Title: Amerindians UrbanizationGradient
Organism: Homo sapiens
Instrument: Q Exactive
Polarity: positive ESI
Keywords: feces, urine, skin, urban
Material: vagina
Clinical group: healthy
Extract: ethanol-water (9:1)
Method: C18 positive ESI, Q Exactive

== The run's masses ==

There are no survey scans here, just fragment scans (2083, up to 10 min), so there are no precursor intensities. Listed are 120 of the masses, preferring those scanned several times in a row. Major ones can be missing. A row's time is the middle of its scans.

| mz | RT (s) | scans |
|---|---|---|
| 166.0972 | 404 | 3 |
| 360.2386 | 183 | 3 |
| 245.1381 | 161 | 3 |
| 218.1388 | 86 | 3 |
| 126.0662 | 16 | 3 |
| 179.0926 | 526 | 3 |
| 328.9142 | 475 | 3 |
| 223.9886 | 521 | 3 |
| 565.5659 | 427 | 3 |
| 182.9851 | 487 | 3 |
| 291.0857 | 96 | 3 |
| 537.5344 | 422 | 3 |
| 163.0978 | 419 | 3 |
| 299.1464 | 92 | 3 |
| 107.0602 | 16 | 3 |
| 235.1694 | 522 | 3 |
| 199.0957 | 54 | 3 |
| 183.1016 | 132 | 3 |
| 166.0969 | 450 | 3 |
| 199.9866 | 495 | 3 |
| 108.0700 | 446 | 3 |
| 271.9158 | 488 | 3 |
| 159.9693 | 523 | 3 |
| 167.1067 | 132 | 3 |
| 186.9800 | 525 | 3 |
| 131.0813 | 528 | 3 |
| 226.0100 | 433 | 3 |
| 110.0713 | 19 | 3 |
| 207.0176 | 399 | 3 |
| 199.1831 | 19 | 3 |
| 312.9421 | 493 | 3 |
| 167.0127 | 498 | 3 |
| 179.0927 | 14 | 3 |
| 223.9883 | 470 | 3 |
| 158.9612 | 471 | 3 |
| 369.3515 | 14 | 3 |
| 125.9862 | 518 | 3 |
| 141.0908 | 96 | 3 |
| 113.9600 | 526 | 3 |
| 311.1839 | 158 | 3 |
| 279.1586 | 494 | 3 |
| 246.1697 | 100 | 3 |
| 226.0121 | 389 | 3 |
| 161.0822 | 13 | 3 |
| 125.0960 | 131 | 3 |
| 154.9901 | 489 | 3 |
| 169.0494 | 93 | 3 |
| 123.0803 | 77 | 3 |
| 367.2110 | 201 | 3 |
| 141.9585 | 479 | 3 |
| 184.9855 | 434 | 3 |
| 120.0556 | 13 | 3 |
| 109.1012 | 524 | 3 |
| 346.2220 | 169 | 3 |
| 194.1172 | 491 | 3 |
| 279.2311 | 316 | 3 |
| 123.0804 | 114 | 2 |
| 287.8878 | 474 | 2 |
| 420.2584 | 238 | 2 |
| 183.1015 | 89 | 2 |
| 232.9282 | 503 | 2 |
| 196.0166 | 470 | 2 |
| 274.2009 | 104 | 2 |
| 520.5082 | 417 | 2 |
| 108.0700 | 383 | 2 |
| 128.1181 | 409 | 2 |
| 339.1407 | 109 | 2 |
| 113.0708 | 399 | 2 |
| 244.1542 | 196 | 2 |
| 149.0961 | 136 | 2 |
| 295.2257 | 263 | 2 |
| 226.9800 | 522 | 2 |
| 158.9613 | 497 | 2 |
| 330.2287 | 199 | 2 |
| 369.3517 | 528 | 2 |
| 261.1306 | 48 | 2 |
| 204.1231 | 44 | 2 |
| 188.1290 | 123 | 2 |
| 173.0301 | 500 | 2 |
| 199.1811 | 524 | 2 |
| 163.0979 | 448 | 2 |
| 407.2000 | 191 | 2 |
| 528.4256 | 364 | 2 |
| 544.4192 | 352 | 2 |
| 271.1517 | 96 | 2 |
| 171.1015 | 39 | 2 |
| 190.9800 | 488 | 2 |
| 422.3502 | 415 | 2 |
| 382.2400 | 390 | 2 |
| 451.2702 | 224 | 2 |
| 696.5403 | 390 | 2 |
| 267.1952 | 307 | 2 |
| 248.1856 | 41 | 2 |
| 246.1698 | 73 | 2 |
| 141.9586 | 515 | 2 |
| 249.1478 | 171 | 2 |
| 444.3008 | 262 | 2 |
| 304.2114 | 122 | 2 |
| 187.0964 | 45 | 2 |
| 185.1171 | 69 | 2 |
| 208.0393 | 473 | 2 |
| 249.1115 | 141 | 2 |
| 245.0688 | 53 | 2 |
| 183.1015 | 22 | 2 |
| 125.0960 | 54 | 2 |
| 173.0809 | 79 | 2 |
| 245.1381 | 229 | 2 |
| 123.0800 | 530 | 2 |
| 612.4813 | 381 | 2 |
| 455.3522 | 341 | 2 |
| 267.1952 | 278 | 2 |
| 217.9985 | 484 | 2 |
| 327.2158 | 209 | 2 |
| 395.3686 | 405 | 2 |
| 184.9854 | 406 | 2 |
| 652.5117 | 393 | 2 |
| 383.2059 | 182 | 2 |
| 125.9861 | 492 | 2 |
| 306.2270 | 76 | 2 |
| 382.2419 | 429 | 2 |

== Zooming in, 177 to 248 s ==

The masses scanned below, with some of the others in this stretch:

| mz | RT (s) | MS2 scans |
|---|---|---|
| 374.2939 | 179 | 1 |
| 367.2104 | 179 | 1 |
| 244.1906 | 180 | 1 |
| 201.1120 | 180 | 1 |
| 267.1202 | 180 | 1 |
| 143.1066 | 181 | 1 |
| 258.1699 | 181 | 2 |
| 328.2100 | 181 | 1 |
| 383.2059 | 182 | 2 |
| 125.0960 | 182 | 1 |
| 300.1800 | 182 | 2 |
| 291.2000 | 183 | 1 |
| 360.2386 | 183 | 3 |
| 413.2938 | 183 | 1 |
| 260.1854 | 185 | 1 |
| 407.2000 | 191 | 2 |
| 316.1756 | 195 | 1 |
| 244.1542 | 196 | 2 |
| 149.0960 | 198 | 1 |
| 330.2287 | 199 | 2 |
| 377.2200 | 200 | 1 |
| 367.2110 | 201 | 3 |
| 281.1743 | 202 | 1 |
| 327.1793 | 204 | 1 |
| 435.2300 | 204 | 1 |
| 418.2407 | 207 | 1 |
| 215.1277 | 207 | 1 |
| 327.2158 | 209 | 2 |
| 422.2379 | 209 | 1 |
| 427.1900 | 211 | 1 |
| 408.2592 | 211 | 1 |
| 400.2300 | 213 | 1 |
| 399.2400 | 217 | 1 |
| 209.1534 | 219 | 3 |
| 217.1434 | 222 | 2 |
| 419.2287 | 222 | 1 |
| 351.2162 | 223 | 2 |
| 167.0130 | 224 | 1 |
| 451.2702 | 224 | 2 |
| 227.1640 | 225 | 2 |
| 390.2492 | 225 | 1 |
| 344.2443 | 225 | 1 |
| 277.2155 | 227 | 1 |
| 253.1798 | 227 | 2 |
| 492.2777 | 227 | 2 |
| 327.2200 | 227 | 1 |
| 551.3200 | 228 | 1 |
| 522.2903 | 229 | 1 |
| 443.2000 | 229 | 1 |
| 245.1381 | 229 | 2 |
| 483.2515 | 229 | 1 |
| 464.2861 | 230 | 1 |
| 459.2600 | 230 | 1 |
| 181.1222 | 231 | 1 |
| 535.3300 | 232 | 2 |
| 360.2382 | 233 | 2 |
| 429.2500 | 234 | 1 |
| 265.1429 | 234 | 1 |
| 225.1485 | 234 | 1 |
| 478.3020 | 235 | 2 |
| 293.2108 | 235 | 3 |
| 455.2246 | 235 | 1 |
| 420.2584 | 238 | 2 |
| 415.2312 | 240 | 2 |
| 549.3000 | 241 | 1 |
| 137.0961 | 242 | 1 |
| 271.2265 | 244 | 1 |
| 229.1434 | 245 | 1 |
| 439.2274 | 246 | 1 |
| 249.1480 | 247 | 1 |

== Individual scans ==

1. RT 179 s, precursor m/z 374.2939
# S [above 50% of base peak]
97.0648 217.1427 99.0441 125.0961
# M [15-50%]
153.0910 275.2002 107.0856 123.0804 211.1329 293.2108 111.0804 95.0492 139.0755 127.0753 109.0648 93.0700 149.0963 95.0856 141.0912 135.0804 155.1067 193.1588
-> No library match. No confident formula. Fragments with one fitting formula: 149.0963 C10H13O+, 107.0856 C8H11+, 95.0856 C7H11+, 93.0700 C7H9+.

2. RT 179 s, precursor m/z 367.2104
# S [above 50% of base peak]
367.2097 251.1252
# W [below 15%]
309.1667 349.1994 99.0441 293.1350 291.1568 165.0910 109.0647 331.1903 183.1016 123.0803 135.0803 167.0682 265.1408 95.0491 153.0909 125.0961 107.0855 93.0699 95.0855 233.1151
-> Likely magnesium adduct ion: MgC16H36O5Cl+.

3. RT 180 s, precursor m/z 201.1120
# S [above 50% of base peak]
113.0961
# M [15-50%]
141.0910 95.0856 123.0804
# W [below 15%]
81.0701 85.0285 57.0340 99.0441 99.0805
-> Likely formula C10H16O4 ([M+H]+, ion C10H17O4+).
Fragment ions:
- 57.0340 C3H5O+
- 81.0701 C6H9+
- 85.0285 C4H5O2+
- 95.0856 C7H11+
- 99.0441 C5H7O2+
- 99.0805 C6H11O+
- 113.0961 C7H13O+ (C3H4O3 lost)
- 141.0910 C8H13O2+ (C2H4O2 lost)

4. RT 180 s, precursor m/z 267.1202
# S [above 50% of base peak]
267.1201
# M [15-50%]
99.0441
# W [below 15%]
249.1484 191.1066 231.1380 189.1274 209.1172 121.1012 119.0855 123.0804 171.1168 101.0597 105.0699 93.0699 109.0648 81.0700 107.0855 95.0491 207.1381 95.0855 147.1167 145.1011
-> Likely formula C12H20O5 ([M+Na]+, ion C12H20NaO5+).
Fragment ions:
- 81.0700 C6H9+
- 93.0699 C7H9+
- 95.0491 C6H7O+
- 95.0855 C7H11+
- 99.0441 C5H7O2+
- 101.0597 C5H9O2+
- 105.0699 C8H9+
- 107.0855 C8H11+
- 109.0648 C7H9O+
- 119.0855 C9H11+
- 145.1011 C11H13+
- 147.1167 C11H15+
- 191.1066 C12H15O2+
- 209.1172 C12H17O3+
- 267.1201 C12H20NaO5+ (precursor)

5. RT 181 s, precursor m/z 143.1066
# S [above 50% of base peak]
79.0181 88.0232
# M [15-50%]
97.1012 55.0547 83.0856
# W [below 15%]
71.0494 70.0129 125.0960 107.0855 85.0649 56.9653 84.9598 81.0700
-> Likely formula C8H14O2 ([M+H]+, ion C8H15O2+). Some main peaks are unassigned, so the spectrum may be mixed.

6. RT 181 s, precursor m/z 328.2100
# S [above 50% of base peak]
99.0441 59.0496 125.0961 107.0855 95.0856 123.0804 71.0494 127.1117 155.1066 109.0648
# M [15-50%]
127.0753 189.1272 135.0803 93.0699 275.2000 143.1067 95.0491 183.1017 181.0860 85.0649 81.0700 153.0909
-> Tentative composition C17H30NO5+. This scan alone may not settle the call.
Fragment ions:
- 59.0496 C3H7O+
- 71.0494 C4H7O+
- 81.0700 C6H9+
- 85.0649 C5H9O+
- 93.0699 C7H9+
- 95.0491 C6H7O+
- 95.0856 C7H11+
- 99.0441 C5H7O2+
- 107.0855 C8H11+
- 109.0648 C7H9O+
- 127.0753 C7H11O2+
- 127.1117 C8H15O+
- 143.1067 C8H15O2+
- 153.0909 C9H13O2+
- 155.1066 C9H15O2+
- 181.0860 C10H13O3+
- 183.1017 C10H15O3+

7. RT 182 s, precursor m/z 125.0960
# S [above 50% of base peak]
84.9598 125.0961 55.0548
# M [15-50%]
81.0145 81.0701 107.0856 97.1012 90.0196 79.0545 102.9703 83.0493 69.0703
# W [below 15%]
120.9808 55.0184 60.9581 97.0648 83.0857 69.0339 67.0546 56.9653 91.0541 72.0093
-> Appears at about the same time as scan 5, and the two masses fit one molecule, C8H14O2, as [M+H]+ there and [M+H-H2O]+ here. The ion is then C8H13O+.
Fragment ions:
- 55.0184 C3H3O+ (C5H10 lost)
- 55.0548 C4H7+ (C4H6O lost)
- 67.0546 C5H7+ (C3H6O lost)
- 69.0339 C4H5O+ (C4H8 lost)
- 69.0703 C5H9+ (C3H4O lost)
- 79.0545 C6H7+ (C2H6O lost)
- 81.0701 C6H9+ (C2H4O lost)
- 83.0493 C5H7O+ (C3H6 lost)
- 83.0857 C6H11+ (C2H2O lost)
- 91.0541 C7H7+
- 97.0648 C6H9O+ (C2H4 lost)
- 97.1012 C7H13+ (CO lost)
- 107.0856 C8H11+ (H2O lost)

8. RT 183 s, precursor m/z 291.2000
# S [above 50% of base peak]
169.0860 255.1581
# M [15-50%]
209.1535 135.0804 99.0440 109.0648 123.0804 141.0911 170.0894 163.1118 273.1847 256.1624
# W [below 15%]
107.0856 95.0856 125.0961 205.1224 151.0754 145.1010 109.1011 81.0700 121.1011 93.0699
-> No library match. No confident formula. Fragments with one fitting formula: 81.0700 C6H9+.

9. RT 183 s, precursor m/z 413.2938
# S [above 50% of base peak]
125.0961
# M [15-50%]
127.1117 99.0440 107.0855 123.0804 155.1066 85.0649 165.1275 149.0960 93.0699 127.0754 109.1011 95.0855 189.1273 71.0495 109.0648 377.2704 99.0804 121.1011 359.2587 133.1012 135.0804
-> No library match. No confident formula. Fragments with one fitting formula: 109.1011 C8H13+, 107.0855 C8H11+, 95.0855 C7H11+, 93.0699 C7H9+, 71.0495 C4H7O+.

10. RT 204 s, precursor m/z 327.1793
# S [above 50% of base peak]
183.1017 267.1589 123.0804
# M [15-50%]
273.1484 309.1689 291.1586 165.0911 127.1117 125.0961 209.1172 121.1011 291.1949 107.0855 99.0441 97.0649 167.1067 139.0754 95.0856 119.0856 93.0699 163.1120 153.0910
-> Likely formula C17H26O6 ([M+H]+, ion C17H27O6+).
Fragment ions:
- 93.0699 C7H9+
- 95.0856 C7H11+
- 97.0649 C6H9O+
- 99.0441 C5H7O2+
- 107.0855 C8H11+
- 119.0856 C9H11+
- 127.1117 C8H15O+
- 139.0754 C8H11O2+
- 153.0910 C9H13O2+
- 163.1120 C11H15O+
- 165.0911 C10H13O2+
- 167.1067 C10H15O2+
- 183.1017 C10H15O3+
- 209.1172 C12H17O3+
- 267.1589 C15H23O4+ (C2H4O2 lost)
- 273.1484 C17H21O3+ (3 H2O lost)
- 291.1586 C17H23O4+ (2 H2O lost)
- 309.1689 C17H25O5+ (H2O lost)

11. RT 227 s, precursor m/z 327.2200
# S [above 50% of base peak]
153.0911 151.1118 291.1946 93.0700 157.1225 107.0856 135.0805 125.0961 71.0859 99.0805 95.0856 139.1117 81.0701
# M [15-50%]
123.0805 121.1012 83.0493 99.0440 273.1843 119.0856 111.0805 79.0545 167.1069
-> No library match. No confident formula. Fragments with one fitting formula: 119.0856 C9H11+, 107.0856 C8H11+, 95.0856 C7H11+, 93.0700 C7H9+, 83.0493 C5H7O+, 81.0701 C6H9+, 79.0545 C6H7+, 71.0859 C5H11+.

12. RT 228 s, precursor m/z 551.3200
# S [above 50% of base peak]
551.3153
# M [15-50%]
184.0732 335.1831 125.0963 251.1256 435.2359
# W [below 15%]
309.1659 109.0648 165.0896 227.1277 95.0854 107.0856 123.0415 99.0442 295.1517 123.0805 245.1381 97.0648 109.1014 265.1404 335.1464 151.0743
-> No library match. Tentative formulas, best first: C28H48NaO9+ 0.10. Fragments with one fitting formula: 109.1014 C8H13+, 107.0856 C8H11+, 95.0854 C7H11+.

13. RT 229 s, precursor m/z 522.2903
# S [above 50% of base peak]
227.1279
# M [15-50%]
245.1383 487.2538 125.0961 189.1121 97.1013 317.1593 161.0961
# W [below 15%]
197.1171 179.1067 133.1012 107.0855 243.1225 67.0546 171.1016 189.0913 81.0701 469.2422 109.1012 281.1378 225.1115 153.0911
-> Tentative composition C24H44NO11+.
Fragment ions:
- 67.0546 C5H7+
- 81.0701 C6H9+
- 97.1013 C7H13+
- 107.0855 C8H11+
- 109.1012 C8H13+
- 153.0911 C9H13O2+
- 161.0961 C11H13O+
- 171.1016 C9H15O3+
- 179.1067 C11H15O2+
- 189.0913 C12H13O2+
- 189.1121 C9H17O4+
- 197.1171 C11H17O3+
- 225.1115 C12H17O4+
- 227.1279 C12H19O4+
- 243.1225 C12H19O5+
- 245.1383 C12H21O5+
- 281.1378 C15H21O5+
- 317.1593 C15H25O7+
- 469.2422 C24H37O9+ (2 H2O + NH3 lost)
- 487.2538 C24H39O10+ (H2O + NH3 lost)

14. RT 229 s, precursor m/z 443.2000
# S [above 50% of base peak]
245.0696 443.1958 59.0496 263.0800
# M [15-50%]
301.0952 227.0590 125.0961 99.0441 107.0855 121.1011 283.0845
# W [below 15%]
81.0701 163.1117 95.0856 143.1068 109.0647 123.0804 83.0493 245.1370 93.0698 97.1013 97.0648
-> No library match. Tentative formulas, best first: C24H31N2O4S+ 0.39. Fragments with one fitting formula: 107.0855 C8H11+, 97.1013 C7H13+, 95.0856 C7H11+, 93.0698 C7H9+, 83.0493 C5H7O+, 81.0701 C6H9+, 59.0496 C3H7O+.

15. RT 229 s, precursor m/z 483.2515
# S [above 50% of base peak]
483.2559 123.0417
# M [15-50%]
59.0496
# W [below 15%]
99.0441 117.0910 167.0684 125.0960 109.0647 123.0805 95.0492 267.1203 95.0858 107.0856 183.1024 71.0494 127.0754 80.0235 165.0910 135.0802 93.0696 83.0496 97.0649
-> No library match. No confident formula. Fragments with one fitting formula: 107.0856 C8H11+, 95.0858 C7H11+, 93.0696 C7H9+, 83.0496 C5H7O+, 80.0235 C3H2N3+, 71.0494 C4H7O+, 59.0496 C3H7O+.

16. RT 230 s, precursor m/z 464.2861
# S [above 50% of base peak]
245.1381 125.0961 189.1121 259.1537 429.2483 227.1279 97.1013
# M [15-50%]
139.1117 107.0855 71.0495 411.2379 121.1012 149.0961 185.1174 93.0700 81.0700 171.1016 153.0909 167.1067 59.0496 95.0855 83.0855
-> Tentative composition C22H42NO9+.
Fragment ions:
- 59.0496 C3H7O+
- 71.0495 C4H7O+
- 81.0700 C6H9+
- 83.0855 C6H11+
- 93.0700 C7H9+
- 95.0855 C7H11+
- 97.1013 C7H13+
- 107.0855 C8H11+
- 139.1117 C9H15O+
- 149.0961 C10H13O+
- 153.0909 C9H13O2+
- 167.1067 C10H15O2+
- 171.1016 C9H15O3+
- 185.1174 C10H17O3+
- 189.1121 C9H17O4+
- 227.1279 C12H19O4+
- 245.1381 C12H21O5+
- 259.1537 C13H23O5+
- 411.2379 C22H35O7+ (2 H2O + NH3 lost)
- 429.2483 C22H37O8+ (H2O + NH3 lost)

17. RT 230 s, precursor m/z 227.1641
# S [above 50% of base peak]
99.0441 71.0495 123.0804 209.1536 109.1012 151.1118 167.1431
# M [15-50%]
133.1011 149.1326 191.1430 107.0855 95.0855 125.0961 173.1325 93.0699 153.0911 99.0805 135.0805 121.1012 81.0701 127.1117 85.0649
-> Likely formula C13H22O3 ([M+H]+, ion C13H23O3+).
Possible structures for C13H22O3 [M+H]+ (probability):
- 6,6-dimethyl-2,5,10-undecanetrione, CC(=O)CCCC(C)(C)C(=O)CCC(C)=O, p=0.18
- none of these, p=0.82
Fragment ions:
- 71.0495 C4H7O+
- 81.0701 C6H9+
- 85.0649 C5H9O+
- 93.0699 C7H9+
- 95.0855 C7H11+
- 99.0441 C5H7O2+
- 99.0805 C6H11O+
- 107.0855 C8H11+
- 109.1012 C8H13+
- 127.1117 C8H15O+
- 149.1326 C11H17+ (C2H6O3 lost)
- 151.1118 C10H15O+ (C3H8O2 lost)
- 153.0911 C9H13O2+ (C4H10O lost)
- 167.1431 C11H19O+ (C2H4O2 lost)
- 173.1325 C13H17+ (3 H2O lost)
- 191.1430 C13H19O+ (2 H2O lost)
- 209.1536 C13H21O2+ (H2O lost)

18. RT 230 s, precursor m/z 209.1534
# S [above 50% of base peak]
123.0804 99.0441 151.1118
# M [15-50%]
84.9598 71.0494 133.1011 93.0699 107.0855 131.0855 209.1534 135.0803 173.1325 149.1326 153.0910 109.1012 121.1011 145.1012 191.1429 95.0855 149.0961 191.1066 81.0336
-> Likely formula C13H20O2 ([M+H]+, ion C13H21O2+).
Fragment ions:
- 71.0494 C4H7O+
- 81.0336 C5H5O+
- 93.0699 C7H9+
- 95.0855 C7H11+
- 99.0441 C5H7O2+
- 107.0855 C8H11+
- 109.1012 C8H13+
- 131.0855 C10H11+
- 145.1012 C11H13+
- 149.0961 C10H13O+ (C3H8O lost)
- 149.1326 C11H17+ (C2H4O2 lost)
- 151.1118 C10H15O+ (C3H6O lost)
- 153.0910 C9H13O2+ (C4H8 lost)
- 173.1325 C13H17+ (2 H2O lost)
- 191.1429 C13H19O+ (H2O lost)
- 209.1534 C13H21O2+ (precursor)

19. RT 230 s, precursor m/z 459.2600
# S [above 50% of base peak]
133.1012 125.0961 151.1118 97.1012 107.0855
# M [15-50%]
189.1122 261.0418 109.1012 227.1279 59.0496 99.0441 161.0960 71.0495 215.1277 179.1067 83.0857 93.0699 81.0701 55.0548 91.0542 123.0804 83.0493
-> Tentative composition C23H39O9+.
Fragment ions:
- 55.0548 C4H7+
- 59.0496 C3H7O+
- 71.0495 C4H7O+
- 81.0701 C6H9+
- 83.0493 C5H7O+
- 83.0857 C6H11+
- 91.0542 C7H7+
- 93.0699 C7H9+
- 97.1012 C7H13+
- 99.0441 C5H7O2+
- 107.0855 C8H11+
- 109.1012 C8H13+
- 151.1118 C10H15O+
- 161.0960 C11H13O+
- 179.1067 C11H15O2+
- 189.1122 C9H17O4+
- 215.1277 C11H19O4+
- 227.1279 C12H19O4+

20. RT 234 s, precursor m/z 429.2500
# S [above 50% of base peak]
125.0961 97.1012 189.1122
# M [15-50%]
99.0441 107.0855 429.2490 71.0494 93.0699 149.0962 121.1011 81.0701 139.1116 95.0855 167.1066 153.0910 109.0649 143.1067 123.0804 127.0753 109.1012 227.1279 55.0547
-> Ion formula C22H37O8+; adduct and structure open.
Fragment ions:
- 55.0547 C4H7+
- 71.0494 C4H7O+
- 81.0701 C6H9+
- 93.0699 C7H9+
- 95.0855 C7H11+
- 97.1012 C7H13+
- 99.0441 C5H7O2+
- 107.0855 C8H11+
- 109.0649 C7H9O+
- 109.1012 C8H13+
- 127.0753 C7H11O2+
- 139.1116 C9H15O+
- 143.1067 C8H15O2+
- 149.0962 C10H13O+
- 153.0910 C9H13O2+
- 167.1066 C10H15O2+
- 189.1122 C9H17O4+
- 227.1279 C12H19O4+
- 429.2490 C22H37O8+ (precursor)

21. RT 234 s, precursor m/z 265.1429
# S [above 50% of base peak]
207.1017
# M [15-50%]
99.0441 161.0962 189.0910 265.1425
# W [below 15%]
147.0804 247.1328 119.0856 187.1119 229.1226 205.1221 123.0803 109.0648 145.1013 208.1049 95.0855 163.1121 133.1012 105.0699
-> Ion formula C15H21O4+; adduct and structure open.
Fragment ions:
- 95.0855 C7H11+
- 99.0441 C5H7O2+
- 105.0699 C8H9+
- 109.0648 C7H9O+
- 119.0856 C9H11+
- 145.1013 C11H13+
- 147.0804 C10H11O+
- 161.0962 C11H13O+
- 163.1121 C11H15O+
- 187.1119 C13H15O+ (C2H6O3 lost)
- 189.0910 C12H13O2+ (C3H8O2 lost)
- 205.1221 C13H17O2+ (C2H4O2 lost)
- 207.1017 C12H15O3+ (C3H6O lost)
- 229.1226 C15H17O2+ (2 H2O lost)
- 247.1328 C15H19O3+ (H2O lost)
- 265.1425 C15H21O4+ (precursor)

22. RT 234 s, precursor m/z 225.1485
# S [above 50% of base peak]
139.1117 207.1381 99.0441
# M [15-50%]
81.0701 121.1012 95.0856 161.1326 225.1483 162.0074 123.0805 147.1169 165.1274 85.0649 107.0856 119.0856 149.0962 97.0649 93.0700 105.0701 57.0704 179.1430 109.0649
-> Likely formula C13H20O3 ([M+H]+, ion C13H21O3+).
Fragment ions:
- 57.0704 C4H9+
- 81.0701 C6H9+
- 85.0649 C5H9O+
- 93.0700 C7H9+
- 95.0856 C7H11+
- 97.0649 C6H9O+
- 99.0441 C5H7O2+
- 105.0701 C8H9+
- 107.0856 C8H11+
- 109.0649 C7H9O+
- 119.0856 C9H11+
- 139.1117 C9H15O+ (C4H6O2 lost)
- 147.1169 C11H15+ (C2H6O3 lost)
- 149.0962 C10H13O+ (C3H8O2 lost)
- 161.1326 C12H17+ (CH2O2 + H2O lost)
- 165.1274 C11H17O+ (C2H4O2 lost)
- 179.1430 C12H19O+ (CH2O2 lost)
- 207.1381 C13H19O2+ (H2O lost)
- 225.1483 C13H21O3+ (precursor)

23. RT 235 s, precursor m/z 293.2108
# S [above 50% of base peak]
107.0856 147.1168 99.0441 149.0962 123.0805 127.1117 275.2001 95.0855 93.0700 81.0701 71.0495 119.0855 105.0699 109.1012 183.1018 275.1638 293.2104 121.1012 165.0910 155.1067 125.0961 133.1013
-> Ion formula C18H29O3+; adduct and structure open.
Fragment ions:
- 71.0495 C4H7O+
- 81.0701 C6H9+
- 93.0700 C7H9+
- 95.0855 C7H11+
- 99.0441 C5H7O2+
- 105.0699 C8H9+
- 107.0856 C8H11+
- 109.1012 C8H13+
- 119.0855 C9H11+
- 127.1117 C8H15O+
- 147.1168 C11H15+
- 149.0962 C10H13O+
- 155.1067 C9H15O2+
- 165.0910 C10H13O2+
- 183.1018 C10H15O3+
- 275.2001 C18H27O2+ (H2O lost)
- 293.2104 C18H29O3+ (precursor)

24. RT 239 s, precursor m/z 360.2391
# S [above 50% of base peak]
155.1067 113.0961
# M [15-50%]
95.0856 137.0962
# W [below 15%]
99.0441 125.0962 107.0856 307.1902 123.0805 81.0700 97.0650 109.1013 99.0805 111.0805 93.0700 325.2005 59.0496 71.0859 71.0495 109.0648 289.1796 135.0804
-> Likely formula C18H30O6 ([M+NH4]+, ion C18H34NO6+).
Fragment ions:
- 59.0496 C3H7O+
- 71.0495 C4H7O+
- 71.0859 C5H11+
- 81.0700 C6H9+
- 93.0700 C7H9+
- 95.0856 C7H11+
- 97.0650 C6H9O+
- 99.0441 C5H7O2+
- 99.0805 C6H11O+
- 107.0856 C8H11+
- 109.0648 C7H9O+
- 109.1013 C8H13+
- 111.0805 C7H11O+
- 113.0961 C7H13O+
- 137.0962 C9H13O+
- 155.1067 C9H15O2+
- 289.1796 C18H25O3+
- 307.1902 C18H27O4+ (2 H2O + NH3 lost)
- 325.2005 C18H29O5+ (H2O + NH3 lost)

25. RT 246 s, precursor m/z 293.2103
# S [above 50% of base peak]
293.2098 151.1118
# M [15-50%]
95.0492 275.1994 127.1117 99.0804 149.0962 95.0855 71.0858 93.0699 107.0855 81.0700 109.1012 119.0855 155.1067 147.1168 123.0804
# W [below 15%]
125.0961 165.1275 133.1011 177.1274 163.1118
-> Ion formula C18H29O3+; adduct and structure open.
Fragment ions:
- 71.0858 C5H11+
- 81.0700 C6H9+
- 93.0699 C7H9+
- 95.0492 C6H7O+
- 95.0855 C7H11+
- 99.0804 C6H11O+
- 107.0855 C8H11+
- 109.1012 C8H13+
- 119.0855 C9H11+
- 127.1117 C8H15O+
- 147.1168 C11H15+
- 149.0962 C10H13O+
- 151.1118 C10H15O+
- 155.1067 C9H15O2+
- 163.1118 C11H15O+
- 165.1275 C11H17O+
- 177.1274 C12H17O+
- 275.1994 C18H27O2+ (H2O lost)
- 293.2098 C18H29O3+ (precursor)

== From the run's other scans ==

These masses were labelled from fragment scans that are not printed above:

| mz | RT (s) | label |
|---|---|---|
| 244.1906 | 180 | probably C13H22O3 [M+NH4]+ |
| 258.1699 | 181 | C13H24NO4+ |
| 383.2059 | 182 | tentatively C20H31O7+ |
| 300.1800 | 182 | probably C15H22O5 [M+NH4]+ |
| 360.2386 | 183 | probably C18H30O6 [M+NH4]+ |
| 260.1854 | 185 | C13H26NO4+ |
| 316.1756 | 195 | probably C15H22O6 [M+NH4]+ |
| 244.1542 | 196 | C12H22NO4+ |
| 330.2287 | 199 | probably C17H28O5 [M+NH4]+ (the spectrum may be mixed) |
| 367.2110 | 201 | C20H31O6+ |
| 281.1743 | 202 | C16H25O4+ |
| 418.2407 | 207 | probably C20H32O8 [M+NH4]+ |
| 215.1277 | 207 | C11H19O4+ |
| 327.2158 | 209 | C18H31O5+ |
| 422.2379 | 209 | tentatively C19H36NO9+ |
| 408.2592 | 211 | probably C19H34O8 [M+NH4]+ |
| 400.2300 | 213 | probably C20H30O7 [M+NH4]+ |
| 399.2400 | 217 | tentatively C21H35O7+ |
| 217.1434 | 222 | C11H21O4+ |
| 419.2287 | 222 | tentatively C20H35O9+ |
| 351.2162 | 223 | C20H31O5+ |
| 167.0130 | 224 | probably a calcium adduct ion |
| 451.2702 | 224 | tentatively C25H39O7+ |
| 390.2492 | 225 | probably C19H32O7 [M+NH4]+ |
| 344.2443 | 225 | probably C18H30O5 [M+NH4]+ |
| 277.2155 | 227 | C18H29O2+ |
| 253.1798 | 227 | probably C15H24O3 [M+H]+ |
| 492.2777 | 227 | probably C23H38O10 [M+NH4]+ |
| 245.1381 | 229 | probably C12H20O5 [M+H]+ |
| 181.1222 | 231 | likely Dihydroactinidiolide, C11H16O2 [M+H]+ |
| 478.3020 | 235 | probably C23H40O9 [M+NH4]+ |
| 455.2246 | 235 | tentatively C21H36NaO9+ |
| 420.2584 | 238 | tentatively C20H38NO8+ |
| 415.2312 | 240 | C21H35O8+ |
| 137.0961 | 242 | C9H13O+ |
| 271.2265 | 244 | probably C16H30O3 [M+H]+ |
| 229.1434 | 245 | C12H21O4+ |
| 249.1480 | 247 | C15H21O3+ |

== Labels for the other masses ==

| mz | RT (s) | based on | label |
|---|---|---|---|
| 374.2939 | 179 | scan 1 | no label |
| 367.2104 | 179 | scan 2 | probably a magnesium adduct ion |
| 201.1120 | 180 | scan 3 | probably C10H16O4 [M+H]+ |
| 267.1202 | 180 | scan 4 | probably C12H20O5 [M+Na]+ |
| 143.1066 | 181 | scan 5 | probably C8H14O2 [M+H]+ (the spectrum may be mixed) |
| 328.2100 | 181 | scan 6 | tentatively C17H30NO5+ |
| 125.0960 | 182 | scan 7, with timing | probably [M+H-H2O]+ of the molecule that gives 143.1066 (C8H14O2) |
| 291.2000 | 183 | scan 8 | no label |
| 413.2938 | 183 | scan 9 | no label |
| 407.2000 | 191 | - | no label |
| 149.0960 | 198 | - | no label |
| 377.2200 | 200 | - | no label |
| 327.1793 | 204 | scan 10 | probably C17H26O6 [M+H]+ |
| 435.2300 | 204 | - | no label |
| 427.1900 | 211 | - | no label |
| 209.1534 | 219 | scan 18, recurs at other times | probably C13H20O2 [M+H]+ (perhaps background, or a peak's tail) |
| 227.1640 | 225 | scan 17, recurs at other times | probably C13H22O3 [M+H]+ (perhaps background, or a peak's tail) |
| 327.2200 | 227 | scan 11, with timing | probably [M+H]+ of the molecule that gives 344.2443 (C18H30O5) |
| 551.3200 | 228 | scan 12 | no label |
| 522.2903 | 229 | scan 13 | tentatively C24H44NO11+ |
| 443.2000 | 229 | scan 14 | no label |
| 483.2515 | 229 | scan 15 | no label |
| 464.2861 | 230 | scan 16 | tentatively C22H42NO9+ |
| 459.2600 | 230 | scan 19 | tentatively C23H39O9+ |
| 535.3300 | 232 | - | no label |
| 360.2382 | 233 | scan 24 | probably C18H30O6 [M+NH4]+ |
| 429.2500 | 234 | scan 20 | C22H37O8+ |
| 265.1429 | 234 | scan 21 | C15H21O4+ |
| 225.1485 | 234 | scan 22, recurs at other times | probably C13H20O3 [M+H]+ (perhaps background, or a peak's tail) |
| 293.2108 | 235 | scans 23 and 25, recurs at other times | C18H29O3+ (perhaps background, or a peak's tail) |
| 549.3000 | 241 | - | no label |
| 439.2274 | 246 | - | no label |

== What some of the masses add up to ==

- At 181 s, 2 masses probably come from one molecule, C8H14O2: 143.1066 [M+H]+ and 125.0960 [M+H-H2O]+.
- At 225 s, 2 masses probably come from one molecule, C18H30O5: 344.2443 [M+NH4]+ and 327.2200 [M+H]+.